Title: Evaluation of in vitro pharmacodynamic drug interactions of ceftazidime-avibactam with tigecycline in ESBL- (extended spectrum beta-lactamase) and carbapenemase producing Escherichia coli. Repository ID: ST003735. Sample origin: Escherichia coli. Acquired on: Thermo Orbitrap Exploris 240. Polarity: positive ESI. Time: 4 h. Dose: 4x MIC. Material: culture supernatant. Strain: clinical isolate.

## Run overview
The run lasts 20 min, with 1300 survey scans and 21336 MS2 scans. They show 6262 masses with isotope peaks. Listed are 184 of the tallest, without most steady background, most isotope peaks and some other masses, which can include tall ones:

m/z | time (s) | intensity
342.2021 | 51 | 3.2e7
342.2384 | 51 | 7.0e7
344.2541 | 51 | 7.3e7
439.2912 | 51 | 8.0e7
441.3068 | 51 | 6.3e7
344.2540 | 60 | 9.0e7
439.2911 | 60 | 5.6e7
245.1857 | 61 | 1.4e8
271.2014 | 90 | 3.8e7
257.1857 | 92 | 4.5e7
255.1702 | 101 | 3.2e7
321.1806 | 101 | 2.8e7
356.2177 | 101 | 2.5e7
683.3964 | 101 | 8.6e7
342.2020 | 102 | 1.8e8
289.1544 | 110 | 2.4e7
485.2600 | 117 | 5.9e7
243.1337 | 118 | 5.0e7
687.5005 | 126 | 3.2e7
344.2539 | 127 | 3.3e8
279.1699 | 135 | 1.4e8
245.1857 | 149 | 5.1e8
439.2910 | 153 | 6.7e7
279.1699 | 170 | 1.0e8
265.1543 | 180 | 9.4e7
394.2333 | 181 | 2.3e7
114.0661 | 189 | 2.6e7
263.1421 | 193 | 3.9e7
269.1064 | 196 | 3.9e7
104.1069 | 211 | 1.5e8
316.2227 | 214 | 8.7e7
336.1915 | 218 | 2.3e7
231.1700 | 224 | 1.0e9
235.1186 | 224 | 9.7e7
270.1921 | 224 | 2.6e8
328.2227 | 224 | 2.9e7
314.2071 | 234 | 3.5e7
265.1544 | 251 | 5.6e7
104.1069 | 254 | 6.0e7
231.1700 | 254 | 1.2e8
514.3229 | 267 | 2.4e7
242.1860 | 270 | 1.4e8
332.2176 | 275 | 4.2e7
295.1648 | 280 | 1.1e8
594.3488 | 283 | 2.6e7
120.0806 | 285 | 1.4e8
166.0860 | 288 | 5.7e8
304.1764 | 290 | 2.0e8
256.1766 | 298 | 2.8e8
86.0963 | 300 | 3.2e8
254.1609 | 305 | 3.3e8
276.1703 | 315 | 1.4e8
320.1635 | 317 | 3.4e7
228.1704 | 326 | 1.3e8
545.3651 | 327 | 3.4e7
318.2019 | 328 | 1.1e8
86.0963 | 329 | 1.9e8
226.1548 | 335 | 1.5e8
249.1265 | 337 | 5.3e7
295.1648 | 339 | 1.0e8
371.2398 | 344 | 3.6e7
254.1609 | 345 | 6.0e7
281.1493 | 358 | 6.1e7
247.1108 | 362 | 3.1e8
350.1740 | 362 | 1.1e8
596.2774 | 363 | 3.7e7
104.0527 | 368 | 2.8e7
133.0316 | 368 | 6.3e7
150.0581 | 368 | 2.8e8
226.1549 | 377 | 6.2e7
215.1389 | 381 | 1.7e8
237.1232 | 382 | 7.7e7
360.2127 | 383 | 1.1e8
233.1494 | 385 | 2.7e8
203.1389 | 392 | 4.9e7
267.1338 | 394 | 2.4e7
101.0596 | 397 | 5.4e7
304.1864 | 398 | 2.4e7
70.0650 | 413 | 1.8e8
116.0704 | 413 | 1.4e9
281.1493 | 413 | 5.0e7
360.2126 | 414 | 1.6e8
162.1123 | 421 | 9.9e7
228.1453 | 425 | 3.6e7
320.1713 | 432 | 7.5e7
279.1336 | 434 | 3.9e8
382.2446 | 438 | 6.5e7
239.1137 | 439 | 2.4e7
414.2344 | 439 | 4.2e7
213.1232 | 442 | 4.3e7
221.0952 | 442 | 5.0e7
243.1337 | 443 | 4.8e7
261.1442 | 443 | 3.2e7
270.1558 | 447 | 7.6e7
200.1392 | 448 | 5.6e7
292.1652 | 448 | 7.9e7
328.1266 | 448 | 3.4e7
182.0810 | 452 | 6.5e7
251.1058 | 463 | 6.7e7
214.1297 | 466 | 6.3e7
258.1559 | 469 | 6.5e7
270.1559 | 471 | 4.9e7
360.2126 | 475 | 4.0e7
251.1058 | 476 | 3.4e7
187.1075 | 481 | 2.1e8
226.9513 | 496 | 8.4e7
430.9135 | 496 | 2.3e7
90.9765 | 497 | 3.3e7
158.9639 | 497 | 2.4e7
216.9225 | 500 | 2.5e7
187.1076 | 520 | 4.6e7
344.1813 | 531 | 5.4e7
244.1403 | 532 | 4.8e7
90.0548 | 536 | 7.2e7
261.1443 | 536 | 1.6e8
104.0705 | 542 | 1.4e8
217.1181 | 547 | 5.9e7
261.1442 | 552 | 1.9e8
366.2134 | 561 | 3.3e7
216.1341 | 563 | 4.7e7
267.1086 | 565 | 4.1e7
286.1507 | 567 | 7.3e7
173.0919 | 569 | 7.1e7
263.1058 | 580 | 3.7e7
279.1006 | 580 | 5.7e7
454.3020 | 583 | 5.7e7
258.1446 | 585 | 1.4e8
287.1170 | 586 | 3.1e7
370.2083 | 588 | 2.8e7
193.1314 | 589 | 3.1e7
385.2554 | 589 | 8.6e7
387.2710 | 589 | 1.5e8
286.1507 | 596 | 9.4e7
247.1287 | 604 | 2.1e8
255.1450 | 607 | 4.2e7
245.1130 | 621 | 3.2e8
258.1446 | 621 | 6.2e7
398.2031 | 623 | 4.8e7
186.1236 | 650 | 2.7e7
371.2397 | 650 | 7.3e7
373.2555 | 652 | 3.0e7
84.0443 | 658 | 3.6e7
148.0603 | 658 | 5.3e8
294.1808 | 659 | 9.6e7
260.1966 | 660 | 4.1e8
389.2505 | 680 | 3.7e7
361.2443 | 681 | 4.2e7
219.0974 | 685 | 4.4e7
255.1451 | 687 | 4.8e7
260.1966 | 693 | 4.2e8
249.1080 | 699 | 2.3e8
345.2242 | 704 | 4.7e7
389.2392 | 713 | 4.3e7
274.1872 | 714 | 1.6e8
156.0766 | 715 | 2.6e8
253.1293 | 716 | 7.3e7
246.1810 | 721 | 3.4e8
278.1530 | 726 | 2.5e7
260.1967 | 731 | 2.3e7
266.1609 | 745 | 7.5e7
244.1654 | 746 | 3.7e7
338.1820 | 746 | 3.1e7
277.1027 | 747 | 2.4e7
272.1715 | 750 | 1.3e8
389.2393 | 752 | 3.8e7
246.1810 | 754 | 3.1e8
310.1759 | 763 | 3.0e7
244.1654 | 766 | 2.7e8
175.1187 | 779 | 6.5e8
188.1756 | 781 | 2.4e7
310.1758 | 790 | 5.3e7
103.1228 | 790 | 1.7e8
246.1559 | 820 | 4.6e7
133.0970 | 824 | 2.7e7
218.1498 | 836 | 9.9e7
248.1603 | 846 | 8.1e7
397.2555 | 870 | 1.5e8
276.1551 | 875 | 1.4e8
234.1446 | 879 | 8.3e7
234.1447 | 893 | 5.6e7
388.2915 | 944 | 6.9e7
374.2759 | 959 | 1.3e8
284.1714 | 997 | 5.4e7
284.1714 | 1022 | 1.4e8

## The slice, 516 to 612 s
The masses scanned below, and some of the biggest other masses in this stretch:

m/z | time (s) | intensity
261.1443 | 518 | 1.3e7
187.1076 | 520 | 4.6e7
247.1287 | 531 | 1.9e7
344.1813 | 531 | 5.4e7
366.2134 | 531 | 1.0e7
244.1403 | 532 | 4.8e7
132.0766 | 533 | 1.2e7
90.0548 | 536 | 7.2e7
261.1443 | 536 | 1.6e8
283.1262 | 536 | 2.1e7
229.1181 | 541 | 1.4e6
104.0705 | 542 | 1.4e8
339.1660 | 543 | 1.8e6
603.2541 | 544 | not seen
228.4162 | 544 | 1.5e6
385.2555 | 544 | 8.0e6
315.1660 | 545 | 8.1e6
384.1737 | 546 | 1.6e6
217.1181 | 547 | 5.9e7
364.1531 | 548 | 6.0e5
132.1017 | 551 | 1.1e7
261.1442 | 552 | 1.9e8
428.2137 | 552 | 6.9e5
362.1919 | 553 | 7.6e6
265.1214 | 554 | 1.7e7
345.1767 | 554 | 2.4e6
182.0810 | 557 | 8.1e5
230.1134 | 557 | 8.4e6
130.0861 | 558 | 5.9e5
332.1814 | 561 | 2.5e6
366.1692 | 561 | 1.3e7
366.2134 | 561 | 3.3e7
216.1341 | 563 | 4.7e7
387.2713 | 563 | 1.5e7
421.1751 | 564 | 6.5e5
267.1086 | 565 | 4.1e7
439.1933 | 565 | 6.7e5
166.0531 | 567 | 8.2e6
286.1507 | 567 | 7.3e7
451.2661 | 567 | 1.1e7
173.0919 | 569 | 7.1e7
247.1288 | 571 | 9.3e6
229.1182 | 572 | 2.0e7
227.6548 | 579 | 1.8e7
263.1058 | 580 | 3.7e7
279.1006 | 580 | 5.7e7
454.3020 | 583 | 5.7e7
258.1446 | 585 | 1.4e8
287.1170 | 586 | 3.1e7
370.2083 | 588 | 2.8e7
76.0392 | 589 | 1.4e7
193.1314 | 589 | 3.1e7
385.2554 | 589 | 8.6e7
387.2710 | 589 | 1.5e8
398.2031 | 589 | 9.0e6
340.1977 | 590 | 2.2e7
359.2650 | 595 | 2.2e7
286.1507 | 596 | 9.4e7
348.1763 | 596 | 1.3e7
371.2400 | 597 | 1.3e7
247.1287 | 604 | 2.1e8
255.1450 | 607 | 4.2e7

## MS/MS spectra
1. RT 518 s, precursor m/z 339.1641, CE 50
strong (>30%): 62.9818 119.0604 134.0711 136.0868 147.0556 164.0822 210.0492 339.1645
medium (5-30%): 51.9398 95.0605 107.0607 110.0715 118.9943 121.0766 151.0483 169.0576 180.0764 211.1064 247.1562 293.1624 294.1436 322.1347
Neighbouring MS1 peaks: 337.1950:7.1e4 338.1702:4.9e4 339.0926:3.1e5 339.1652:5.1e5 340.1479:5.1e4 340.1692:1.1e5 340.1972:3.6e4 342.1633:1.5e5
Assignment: Ion C13H24N4NaO5+, likely [M+Na]+ of C13H24N4O5; structure open. This ion alone may not settle the call.
Peaks: 339.1645 C13H24N4NaO5+ (precursor); 210.0492 C6H9N3NaO4+ (C7H15NO lost); 180.0764 C8H10N3O2+; 164.0822 C8H10N3O+; 151.0483 C5H8N2NaO2+ (C8H16N2O3 lost); 147.0556 C8H7N2O+; 136.0868 C7H10N3+; 134.0711 C7H8N3+; 121.0766 C7H9N2+; 119.0604 C7H7N2+; 110.0715 C5H8N3+; 107.0607 C6H7N2+; 95.0605 C5H7N2+

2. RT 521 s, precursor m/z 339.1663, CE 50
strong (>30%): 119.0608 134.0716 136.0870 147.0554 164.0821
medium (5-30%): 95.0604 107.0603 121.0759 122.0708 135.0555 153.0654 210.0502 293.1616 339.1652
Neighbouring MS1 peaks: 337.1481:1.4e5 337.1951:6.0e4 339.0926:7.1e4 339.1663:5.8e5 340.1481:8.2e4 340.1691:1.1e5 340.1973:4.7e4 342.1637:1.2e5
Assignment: Ion C15H23N4O5+, likely [M+H]+ of C15H22N4O5; structure open. Likely class: Carboxylic acids and derivatives.
Peaks: 339.1652 C15H23N4O5+ (precursor); 293.1616 C14H21N4O3+ (CH2O2 lost); 210.0502 C8H8N3O4+ (C7H15NO lost); 164.0821 C8H10N3O+ (C7H13NO4 lost); 153.0654 C7H9N2O2+ (C8H14N2O3 lost); 147.0554 C8H7N2O+ (C7H16N2O4 lost); 136.0870 C7H10N3+; 135.0555 C7H7N2O+; 134.0716 C7H8N3+; 122.0708 C6H8N3+; 121.0759 C7H9N2+; 119.0608 C7H7N2+; 107.0603 C6H7N2+; 95.0604 C5H7N2+

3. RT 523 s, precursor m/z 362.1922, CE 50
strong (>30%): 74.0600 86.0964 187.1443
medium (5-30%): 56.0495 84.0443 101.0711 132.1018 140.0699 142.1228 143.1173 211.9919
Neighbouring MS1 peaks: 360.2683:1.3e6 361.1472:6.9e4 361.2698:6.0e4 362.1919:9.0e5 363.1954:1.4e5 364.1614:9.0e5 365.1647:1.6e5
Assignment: Ion C15H28N3O7+, likely [M+H]+ of C15H27N3O7; structure open.
Structure candidates for C15H27N3O7 [M+H]+, most likely first: Thr-Glu-Ile, CCC(C)C(NC(=O)C(CCC(=O)O)NC(=O)C(N)C(C)O)C(=O)O 0.16; Thr-Ile-Glu, CCC(C)C(NC(=O)C(N)C(C)O)C(=O)NC(CCC(=O)O)C(=O)O 0.03; none of these 0.81
Peaks: 187.1443 C9H19N2O2+ (C6H9NO5 lost); 143.1173 C7H15N2O+; 142.1228 C8H16NO+; 140.0699 C7H10NO2+; 132.1018 C6H14NO2+; 101.0711 C4H9N2O+; 86.0964 C5H12N+; 84.0443 C4H6NO+; 74.0600 C3H8NO+; 56.0495 C3H6N+

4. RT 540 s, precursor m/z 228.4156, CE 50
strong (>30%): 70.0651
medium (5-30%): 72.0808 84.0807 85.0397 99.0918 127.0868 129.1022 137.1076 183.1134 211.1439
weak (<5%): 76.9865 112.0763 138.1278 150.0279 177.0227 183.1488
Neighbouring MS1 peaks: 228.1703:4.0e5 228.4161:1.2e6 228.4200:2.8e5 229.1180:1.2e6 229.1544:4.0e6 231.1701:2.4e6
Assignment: Not annotated.

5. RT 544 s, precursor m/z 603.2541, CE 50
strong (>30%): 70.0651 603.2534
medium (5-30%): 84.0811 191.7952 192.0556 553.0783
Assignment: Low-mass fragments fit 84.0811 C5H10N+, 70.0651 C4H8N+. Often a marker: 84.0811 (lysine or pipecolate immonium), 70.0651 (proline immonium); isomers are possible.

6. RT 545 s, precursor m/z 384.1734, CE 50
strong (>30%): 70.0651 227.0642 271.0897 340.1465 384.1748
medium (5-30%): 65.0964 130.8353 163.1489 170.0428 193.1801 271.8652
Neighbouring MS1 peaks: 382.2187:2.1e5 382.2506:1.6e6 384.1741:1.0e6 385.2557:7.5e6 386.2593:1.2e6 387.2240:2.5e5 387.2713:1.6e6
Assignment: Ion C15H27N3NaO7+, likely [M+Na]+ of C15H27N3O7; structure open.
Peaks: 384.1748 C15H27N3NaO7+ (precursor); 271.0897 C9H16N2NaO6+ (C6H11NO lost); 227.0642 C7H12N2NaO5+ (C8H15NO2 lost); 170.0428 C5H9NNaO4+; 163.1489 C12H19+; 70.0651 C4H8N+

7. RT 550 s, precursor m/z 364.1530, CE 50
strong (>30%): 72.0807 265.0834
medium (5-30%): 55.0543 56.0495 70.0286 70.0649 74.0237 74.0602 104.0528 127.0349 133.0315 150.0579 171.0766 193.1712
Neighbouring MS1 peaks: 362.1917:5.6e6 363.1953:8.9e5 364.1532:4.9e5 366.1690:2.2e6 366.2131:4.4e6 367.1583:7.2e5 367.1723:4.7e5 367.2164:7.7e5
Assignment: Ion C14H26N3O6S+, likely [M+H]+ of C14H25N3O6S; structure open. Likely class: Carboxylic acids and derivatives.
Structure candidates for C14H25N3O6S [M+H]+, most likely first: Val-Asp-Met, CSCCC(NC(=O)C(CC(=O)O)NC(=O)C(N)C(C)C)C(=O)O 0.28; CSCCC(NC(=O)CC(NC(=O)C(N)C(C)C)C(=O)O)C(=O)O (in silico) 0.14; none of these 0.58
Peaks: 171.0766 C7H11N2O3+ (C7H15NO3S lost); 150.0579 C5H12NO2S+; 133.0315 C5H9O2S+; 104.0528 C4H10NS+; 74.0602 C3H8NO+; 74.0237 C2H4NO2+; 72.0807 C4H10N+; 70.0649 C4H8N+; 70.0286 C3H4NO+; 56.0495 C3H6N+; 55.0543 C4H7+

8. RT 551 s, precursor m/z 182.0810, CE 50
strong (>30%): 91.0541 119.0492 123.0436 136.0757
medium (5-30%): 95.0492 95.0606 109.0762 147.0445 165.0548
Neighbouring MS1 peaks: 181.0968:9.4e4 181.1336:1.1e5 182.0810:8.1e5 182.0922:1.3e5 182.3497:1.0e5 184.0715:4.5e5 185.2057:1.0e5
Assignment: Neutral formula C9H11NO3 ([M+H]+); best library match Tyrosine, SMILES C(c1ccc(O)cc1)C(N)C(=O)O. Belongs to Organic acids and derivatives / Carboxylic acids and derivatives.
Peaks: 165.0548 C9H9O3+ (NH3 lost); 147.0445 C9H7O2+ (H2O + NH3 lost); 136.0757 C8H10NO+ (CH2O2 lost); 123.0436 C7H7O2+ (C2H5NO lost); 119.0492 C8H7O+ (CH5NO2 lost); 95.0492 C6H7O+ (C3H5NO2 lost); 91.0541 C7H7+ (C2H5NO3 lost)

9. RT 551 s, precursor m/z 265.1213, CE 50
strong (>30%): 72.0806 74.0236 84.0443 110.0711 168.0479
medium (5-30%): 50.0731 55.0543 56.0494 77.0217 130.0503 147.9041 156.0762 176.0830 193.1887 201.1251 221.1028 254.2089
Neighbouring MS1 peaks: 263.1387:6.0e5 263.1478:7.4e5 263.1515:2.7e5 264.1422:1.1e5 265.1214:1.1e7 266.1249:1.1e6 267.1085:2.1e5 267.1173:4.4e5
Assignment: Ion C10H21N2O4S+, likely [M+H]+ of C10H20N2O4S; structure open. Likely class: Carboxylic acids and derivatives.
Structure candidates for C10H20N2O4S [M+H]+, most likely first: CC(C)C(N)C(=O)NC(CC[S+](C)[O-])C(=O)O 0.35; none of these 0.65
Peaks: 168.0479 C8H10NOS+; 130.0503 C5H8NO3+ (C5H13NOS lost); 84.0443 C4H6NO+ (C6H15NO3S lost); 74.0236 C2H4NO2+ (C8H17NO2S lost); 72.0806 C4H10N+ (C6H11NO4S lost); 56.0494 C3H6N+; 55.0543 C4H7+

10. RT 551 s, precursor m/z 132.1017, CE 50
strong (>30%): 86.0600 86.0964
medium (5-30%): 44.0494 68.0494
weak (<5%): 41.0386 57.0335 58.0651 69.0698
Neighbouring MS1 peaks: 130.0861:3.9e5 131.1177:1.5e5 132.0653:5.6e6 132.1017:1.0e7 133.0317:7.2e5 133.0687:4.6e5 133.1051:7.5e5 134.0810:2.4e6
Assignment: The ion is C6H14NO2+. Likely class: Carboxylic acids and derivatives. Possibly formed in the source.
Peaks: 86.0964 C5H12N+ (CH2O2 lost); 86.0600 C4H8NO+ (C2H6O lost); 69.0698 C5H9+ (CH5NO2 lost); 68.0494 C4H6N+; 44.0494 C2H6N+ (C4H8O2 lost)

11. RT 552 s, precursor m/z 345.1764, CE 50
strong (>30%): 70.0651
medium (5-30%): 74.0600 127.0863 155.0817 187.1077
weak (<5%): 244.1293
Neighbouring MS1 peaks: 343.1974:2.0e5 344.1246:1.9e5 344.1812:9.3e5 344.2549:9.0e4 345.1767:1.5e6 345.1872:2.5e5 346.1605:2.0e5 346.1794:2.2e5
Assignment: Ion C14H25N4O6+, likely [M+H]+ of C14H24N4O6; structure open. Likely class: Polypeptides.
Structure candidates for C14H24N4O6 [M+H]+, most likely first: CC(NC(=O)C1CCCN1C(=O)CNC(=O)C(N)C(C)O)C(=O)O (in silico) 0.18; none of these 0.82
Peaks: 187.1077 C8H15N2O3+ (C6H10N2O3 lost); 155.0817 C7H11N2O2+ (C7H14N2O4 lost); 127.0863 C6H11N2O+; 74.0600 C3H8NO+; 70.0651 C4H8N+

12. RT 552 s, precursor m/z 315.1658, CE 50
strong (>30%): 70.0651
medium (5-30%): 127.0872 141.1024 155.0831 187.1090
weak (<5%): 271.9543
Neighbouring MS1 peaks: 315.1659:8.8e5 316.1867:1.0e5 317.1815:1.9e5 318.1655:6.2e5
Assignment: Ion C13H23N4O5+, likely [M+H]+ of C13H22N4O5; structure open. Likely class: Polypeptides.
Structure candidates for C13H22N4O5 [M+H]+, most likely first: CC(N)C(=O)NCC(=O)N1CCCC1C(=O)NC(C)C(=O)O (in silico) 0.21; none of these 0.79
Peaks: 141.1024 C7H13N2O+ (C6H10N2O4 lost); 127.0872 C6H11N2O+ (C7H12N2O4 lost); 70.0651 C4H8N+

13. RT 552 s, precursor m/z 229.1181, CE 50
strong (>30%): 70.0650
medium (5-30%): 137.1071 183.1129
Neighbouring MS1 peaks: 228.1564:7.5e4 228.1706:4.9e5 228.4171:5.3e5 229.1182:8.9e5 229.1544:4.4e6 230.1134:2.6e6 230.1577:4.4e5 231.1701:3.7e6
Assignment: Ion C10H17N2O4+, likely [M+H]+ of C10H16N2O4; structure open. Likely class: Carboxylic acids and derivatives.
Peaks: 183.1129 C9H15N2O2+ (CH2O2 lost); 137.1071 C8H13N2+ (C2H4O4 lost); 70.0650 C4H8N+ (C6H9NO4 lost)

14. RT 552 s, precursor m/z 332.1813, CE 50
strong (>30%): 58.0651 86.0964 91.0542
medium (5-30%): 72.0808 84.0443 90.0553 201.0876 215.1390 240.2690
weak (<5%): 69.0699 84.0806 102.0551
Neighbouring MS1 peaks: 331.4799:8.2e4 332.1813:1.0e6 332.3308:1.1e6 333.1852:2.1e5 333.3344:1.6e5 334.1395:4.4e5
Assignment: Ion C14H26N3O6+, likely [M+H]+ of C14H25N3O6; structure open. Likely class: Polypeptides.
Structure candidates for C14H25N3O6 [M+H]+, most likely first: Ile-Ala-Glu, CCC(C)C(N)C(=O)NC(C)C(=O)NC(CCC(=O)O)C(=O)O 0.27; Ala-Ile-Glu, CCC(C)C(NC(=O)C(C)N)C(=O)NC(CCC(=O)O)C(=O)O 0.13; none of these 0.60
Peaks: 215.1390 C10H19N2O3+ (C4H7NO3 lost); 201.0876 C8H13N2O4+ (C6H13NO2 lost); 102.0551 C4H8NO2+; 91.0542 C7H7+; 90.0553 C3H8NO2+; 86.0964 C5H12N+; 84.0806 C5H10N+; 84.0443 C4H6NO+; 72.0808 C4H10N+; 69.0699 C5H9+; 58.0651 C3H8N+

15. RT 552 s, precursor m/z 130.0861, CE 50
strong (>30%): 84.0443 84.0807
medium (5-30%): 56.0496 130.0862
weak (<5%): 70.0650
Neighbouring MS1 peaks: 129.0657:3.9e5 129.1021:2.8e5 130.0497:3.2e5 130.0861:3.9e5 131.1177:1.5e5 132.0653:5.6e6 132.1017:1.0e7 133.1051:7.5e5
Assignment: The ion is C6H12NO2+. Likely class: Carboxylic acids and derivatives. Possibly formed in the source.
Peaks: 130.0862 C6H12NO2+ (precursor); 84.0807 C5H10N+ (CH2O2 lost); 84.0443 C4H6NO+ (C2H6O lost); 70.0650 C4H8N+ (C2H4O2 lost); 56.0496 C3H6N+ (C3H6O2 lost)

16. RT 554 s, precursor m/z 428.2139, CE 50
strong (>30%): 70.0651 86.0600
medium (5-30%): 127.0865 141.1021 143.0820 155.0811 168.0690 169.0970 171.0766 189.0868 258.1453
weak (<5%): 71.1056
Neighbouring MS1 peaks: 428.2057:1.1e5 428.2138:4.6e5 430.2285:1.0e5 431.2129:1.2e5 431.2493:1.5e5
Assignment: Ion C18H30N5O7+, likely [M+H]+ of C18H29N5O7; structure open. Likely class: Polypeptides.
Peaks: 258.1453 C11H20N3O4+ (C7H10N2O3 lost); 189.0868 C7H13N2O4+; 171.0766 C7H11N2O3+; 169.0970 C8H13N2O2+; 155.0811 C7H11N2O2+; 143.0820 C6H11N2O2+; 141.1021 C7H13N2O+; 127.0865 C6H11N2O+; 86.0600 C4H8NO+; 70.0651 C4H8N+

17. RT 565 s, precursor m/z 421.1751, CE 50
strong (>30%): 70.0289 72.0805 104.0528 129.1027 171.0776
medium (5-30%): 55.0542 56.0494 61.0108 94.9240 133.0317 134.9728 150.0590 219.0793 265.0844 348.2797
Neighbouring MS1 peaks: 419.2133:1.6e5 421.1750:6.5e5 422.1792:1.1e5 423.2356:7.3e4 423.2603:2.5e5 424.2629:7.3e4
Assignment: Ion C16H29N4O7S+, likely [M+H]+ of C16H28N4O7S; structure open.
Structure candidates for C16H28N4O7S [M+H]+, most likely first: CSCCC(NC(=O)C(CC(=O)O)NC(=O)C(NC(=O)CN)C(C)C)C(=O)O (in silico) 0.10; none of these 0.90
Peaks: 265.0844 C9H17N2O5S+ (C7H12N2O2 lost); 219.0793 C8H15N2O3S+; 150.0590 C5H12NO2S+; 133.0317 C5H9O2S+; 129.1027 C6H13N2O+; 104.0528 C4H10NS+; 72.0805 C4H10N+; 70.0289 C3H4NO+; 61.0108 C2H5S+; 56.0494 C3H6N+; 55.0542 C4H7+

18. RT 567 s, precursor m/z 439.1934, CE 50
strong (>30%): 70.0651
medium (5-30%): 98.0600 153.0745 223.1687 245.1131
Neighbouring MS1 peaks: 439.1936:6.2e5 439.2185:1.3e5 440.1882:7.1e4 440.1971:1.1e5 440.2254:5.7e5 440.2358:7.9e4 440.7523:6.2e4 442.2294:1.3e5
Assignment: Low-mass fragments fit 98.0600 C5H8NO+, 70.0651 C4H8N+. Often a marker: 70.0651 (proline immonium); isomers are possible.

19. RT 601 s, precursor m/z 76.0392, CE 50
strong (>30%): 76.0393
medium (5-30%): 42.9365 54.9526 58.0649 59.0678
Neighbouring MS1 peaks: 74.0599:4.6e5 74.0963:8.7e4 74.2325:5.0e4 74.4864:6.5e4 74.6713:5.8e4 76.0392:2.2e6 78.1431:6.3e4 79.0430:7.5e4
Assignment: Best ion formula, uncertain: C2H6NO2+.

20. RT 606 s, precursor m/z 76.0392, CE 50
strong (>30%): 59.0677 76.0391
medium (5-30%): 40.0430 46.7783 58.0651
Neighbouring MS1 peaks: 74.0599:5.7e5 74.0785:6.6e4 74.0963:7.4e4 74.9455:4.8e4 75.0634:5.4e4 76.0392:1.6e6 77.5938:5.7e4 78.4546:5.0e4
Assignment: Best ion formula, uncertain: C2H6NO2+.

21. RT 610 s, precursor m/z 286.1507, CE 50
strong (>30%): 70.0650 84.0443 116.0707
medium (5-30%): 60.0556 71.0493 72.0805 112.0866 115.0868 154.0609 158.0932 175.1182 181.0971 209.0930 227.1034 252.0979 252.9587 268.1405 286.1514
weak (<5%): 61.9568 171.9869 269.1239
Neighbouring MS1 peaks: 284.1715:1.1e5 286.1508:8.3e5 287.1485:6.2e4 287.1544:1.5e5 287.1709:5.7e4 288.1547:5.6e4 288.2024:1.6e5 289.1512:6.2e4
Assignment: Ion C11H20N5O4+, likely [M+H]+ of C11H19N5O4; structure open. Likely class: Carboxylic acids and derivatives.
Structure candidates for C11H19N5O4 [M+H]+, most likely first: NC(N)=NCCCC(NC(=O)C1CCC(=O)N1)C(=O)O 0.17; none of these 0.83
Peaks: 286.1514 C11H20N5O4+ (precursor); 269.1239 C11H17N4O4+ (NH3 lost); 268.1405 C11H18N5O3+ (H2O lost); 227.1034 C10H15N2O4+ (CH5N3 lost); 181.0971 C9H13N2O2+ (C2H7N3O2 lost); 175.1182 C6H15N4O2+ (C5H5NO2 lost); 154.0609 C6H8N3O2+ (C5H12N2O2 lost); 116.0707 C5H10NO2+ (C6H10N4O2 lost); 115.0868 C5H11N2O+ (C6H9N3O3 lost); 112.0866 C5H10N3+ (C6H10N2O4 lost); 84.0443 C4H6NO+; 72.0805 C4H10N+; 71.0493 C4H7O+; 70.0650 C4H8N+

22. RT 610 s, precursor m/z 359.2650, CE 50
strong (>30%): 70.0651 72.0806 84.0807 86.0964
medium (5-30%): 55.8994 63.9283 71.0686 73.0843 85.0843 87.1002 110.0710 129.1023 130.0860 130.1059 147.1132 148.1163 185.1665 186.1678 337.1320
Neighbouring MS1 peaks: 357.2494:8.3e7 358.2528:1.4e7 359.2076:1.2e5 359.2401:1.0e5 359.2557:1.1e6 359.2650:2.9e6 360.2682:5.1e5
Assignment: Ion C17H35N4O4+, likely [M+H]+ of C17H34N4O4; structure open.
Peaks: 147.1132 C6H15N2O2+; 130.0860 C6H12NO2+; 129.1023 C6H13N2O+; 110.0710 C5H8N3+; 86.0964 C5H12N+; 84.0807 C5H10N+; 72.0806 C4H10N+; 70.0651 C4H8N+

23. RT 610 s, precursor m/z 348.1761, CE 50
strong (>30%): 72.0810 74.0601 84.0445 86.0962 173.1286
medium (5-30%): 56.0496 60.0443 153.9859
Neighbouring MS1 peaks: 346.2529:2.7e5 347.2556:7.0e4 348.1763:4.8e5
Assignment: Ion C14H26N3O7+, likely [M+H]+ of C14H25N3O7; structure open.
Peaks: 173.1286 C8H17N2O2+ (C6H9NO5 lost); 86.0962 C5H12N+; 84.0445 C4H6NO+; 74.0601 C3H8NO+; 72.0810 C4H10N+; 60.0443 C2H6NO+; 56.0496 C3H6N+

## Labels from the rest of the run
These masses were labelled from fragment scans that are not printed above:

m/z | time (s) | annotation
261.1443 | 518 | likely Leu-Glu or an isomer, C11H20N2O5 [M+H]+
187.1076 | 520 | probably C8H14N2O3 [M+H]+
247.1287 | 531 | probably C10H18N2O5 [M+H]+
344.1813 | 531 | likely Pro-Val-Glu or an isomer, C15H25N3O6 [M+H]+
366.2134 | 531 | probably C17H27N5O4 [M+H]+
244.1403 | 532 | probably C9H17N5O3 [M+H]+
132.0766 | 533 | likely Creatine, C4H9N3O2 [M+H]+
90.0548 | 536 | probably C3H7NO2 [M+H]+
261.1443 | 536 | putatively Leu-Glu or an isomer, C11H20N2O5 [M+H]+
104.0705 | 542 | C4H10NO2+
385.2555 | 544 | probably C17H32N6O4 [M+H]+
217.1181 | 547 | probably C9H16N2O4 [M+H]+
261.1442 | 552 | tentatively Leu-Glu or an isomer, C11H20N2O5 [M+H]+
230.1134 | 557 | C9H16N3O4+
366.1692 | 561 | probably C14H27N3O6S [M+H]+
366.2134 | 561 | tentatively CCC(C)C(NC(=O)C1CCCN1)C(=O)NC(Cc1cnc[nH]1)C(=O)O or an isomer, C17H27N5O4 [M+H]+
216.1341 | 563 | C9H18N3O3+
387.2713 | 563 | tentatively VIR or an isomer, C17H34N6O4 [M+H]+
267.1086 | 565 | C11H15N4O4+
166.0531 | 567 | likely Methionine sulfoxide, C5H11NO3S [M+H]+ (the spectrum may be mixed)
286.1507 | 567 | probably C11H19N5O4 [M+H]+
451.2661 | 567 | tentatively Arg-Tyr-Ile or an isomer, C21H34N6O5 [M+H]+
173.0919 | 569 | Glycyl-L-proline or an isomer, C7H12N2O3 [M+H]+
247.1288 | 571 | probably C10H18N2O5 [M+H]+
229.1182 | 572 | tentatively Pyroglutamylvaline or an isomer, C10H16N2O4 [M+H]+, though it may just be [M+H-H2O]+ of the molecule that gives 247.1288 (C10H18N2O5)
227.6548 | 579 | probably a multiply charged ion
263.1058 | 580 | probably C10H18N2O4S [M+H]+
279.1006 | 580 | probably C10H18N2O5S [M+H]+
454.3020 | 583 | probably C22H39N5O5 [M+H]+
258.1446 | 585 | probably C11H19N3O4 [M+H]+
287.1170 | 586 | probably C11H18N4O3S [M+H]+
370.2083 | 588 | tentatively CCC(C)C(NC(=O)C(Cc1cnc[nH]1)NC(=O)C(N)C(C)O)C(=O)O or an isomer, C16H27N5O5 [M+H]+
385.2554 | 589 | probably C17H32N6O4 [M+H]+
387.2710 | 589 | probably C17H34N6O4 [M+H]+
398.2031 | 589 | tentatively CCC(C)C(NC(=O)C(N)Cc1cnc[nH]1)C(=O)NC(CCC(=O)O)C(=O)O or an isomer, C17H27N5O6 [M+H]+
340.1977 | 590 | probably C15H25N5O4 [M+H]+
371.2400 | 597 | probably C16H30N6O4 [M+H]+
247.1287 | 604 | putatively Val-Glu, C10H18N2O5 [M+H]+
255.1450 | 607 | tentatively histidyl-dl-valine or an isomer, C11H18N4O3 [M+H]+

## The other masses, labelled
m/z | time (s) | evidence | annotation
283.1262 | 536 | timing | probably [M+Na]+ of the molecule that gives 261.1443 (putatively Leu-Glu or an isomer)
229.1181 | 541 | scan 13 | probably C10H16N2O4 [M+H]+
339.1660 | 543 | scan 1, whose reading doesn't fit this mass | no label
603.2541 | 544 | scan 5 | no label
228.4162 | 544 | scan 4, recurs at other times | no label (perhaps background, or a peak's tail)
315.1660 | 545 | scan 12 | probably C13H22N4O5 [M+H]+
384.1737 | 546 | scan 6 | probably C15H27N3O7 [M+Na]+
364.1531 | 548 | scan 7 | probably C14H25N3O6S [M+H]+
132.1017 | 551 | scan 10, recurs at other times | C6H14NO2+ (perhaps background, or a peak's tail)
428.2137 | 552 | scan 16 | probably C18H29N5O7 [M+H]+
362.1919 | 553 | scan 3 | probably C15H27N3O7 [M+H]+
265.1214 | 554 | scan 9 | probably C10H20N2O4S [M+H]+
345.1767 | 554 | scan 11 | probably C14H24N4O6 [M+H]+
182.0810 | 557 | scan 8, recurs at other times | putatively Tyrosine, C9H11NO3 [M+H]+ (perhaps background, or a peak's tail)
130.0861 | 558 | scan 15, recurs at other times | C6H12NO2+ (perhaps background, or a peak's tail)
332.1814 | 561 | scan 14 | probably C14H25N3O6 [M+H]+
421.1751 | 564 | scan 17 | probably C16H28N4O7S [M+H]+
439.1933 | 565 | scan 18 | no label
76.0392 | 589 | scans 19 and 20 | tentatively C2H6NO2+
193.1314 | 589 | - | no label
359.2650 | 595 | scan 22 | probably C17H34N4O4 [M+H]+
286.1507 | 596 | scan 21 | probably C11H19N5O4 [M+H]+
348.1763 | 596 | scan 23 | probably C14H25N3O7 [M+H]+

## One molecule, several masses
- At 536 s, 2 masses probably come from one molecule, putatively Leu-Glu or an isomer (C11H20N2O5): 261.1443 [M+H]+ and 283.1262 [M+Na]+.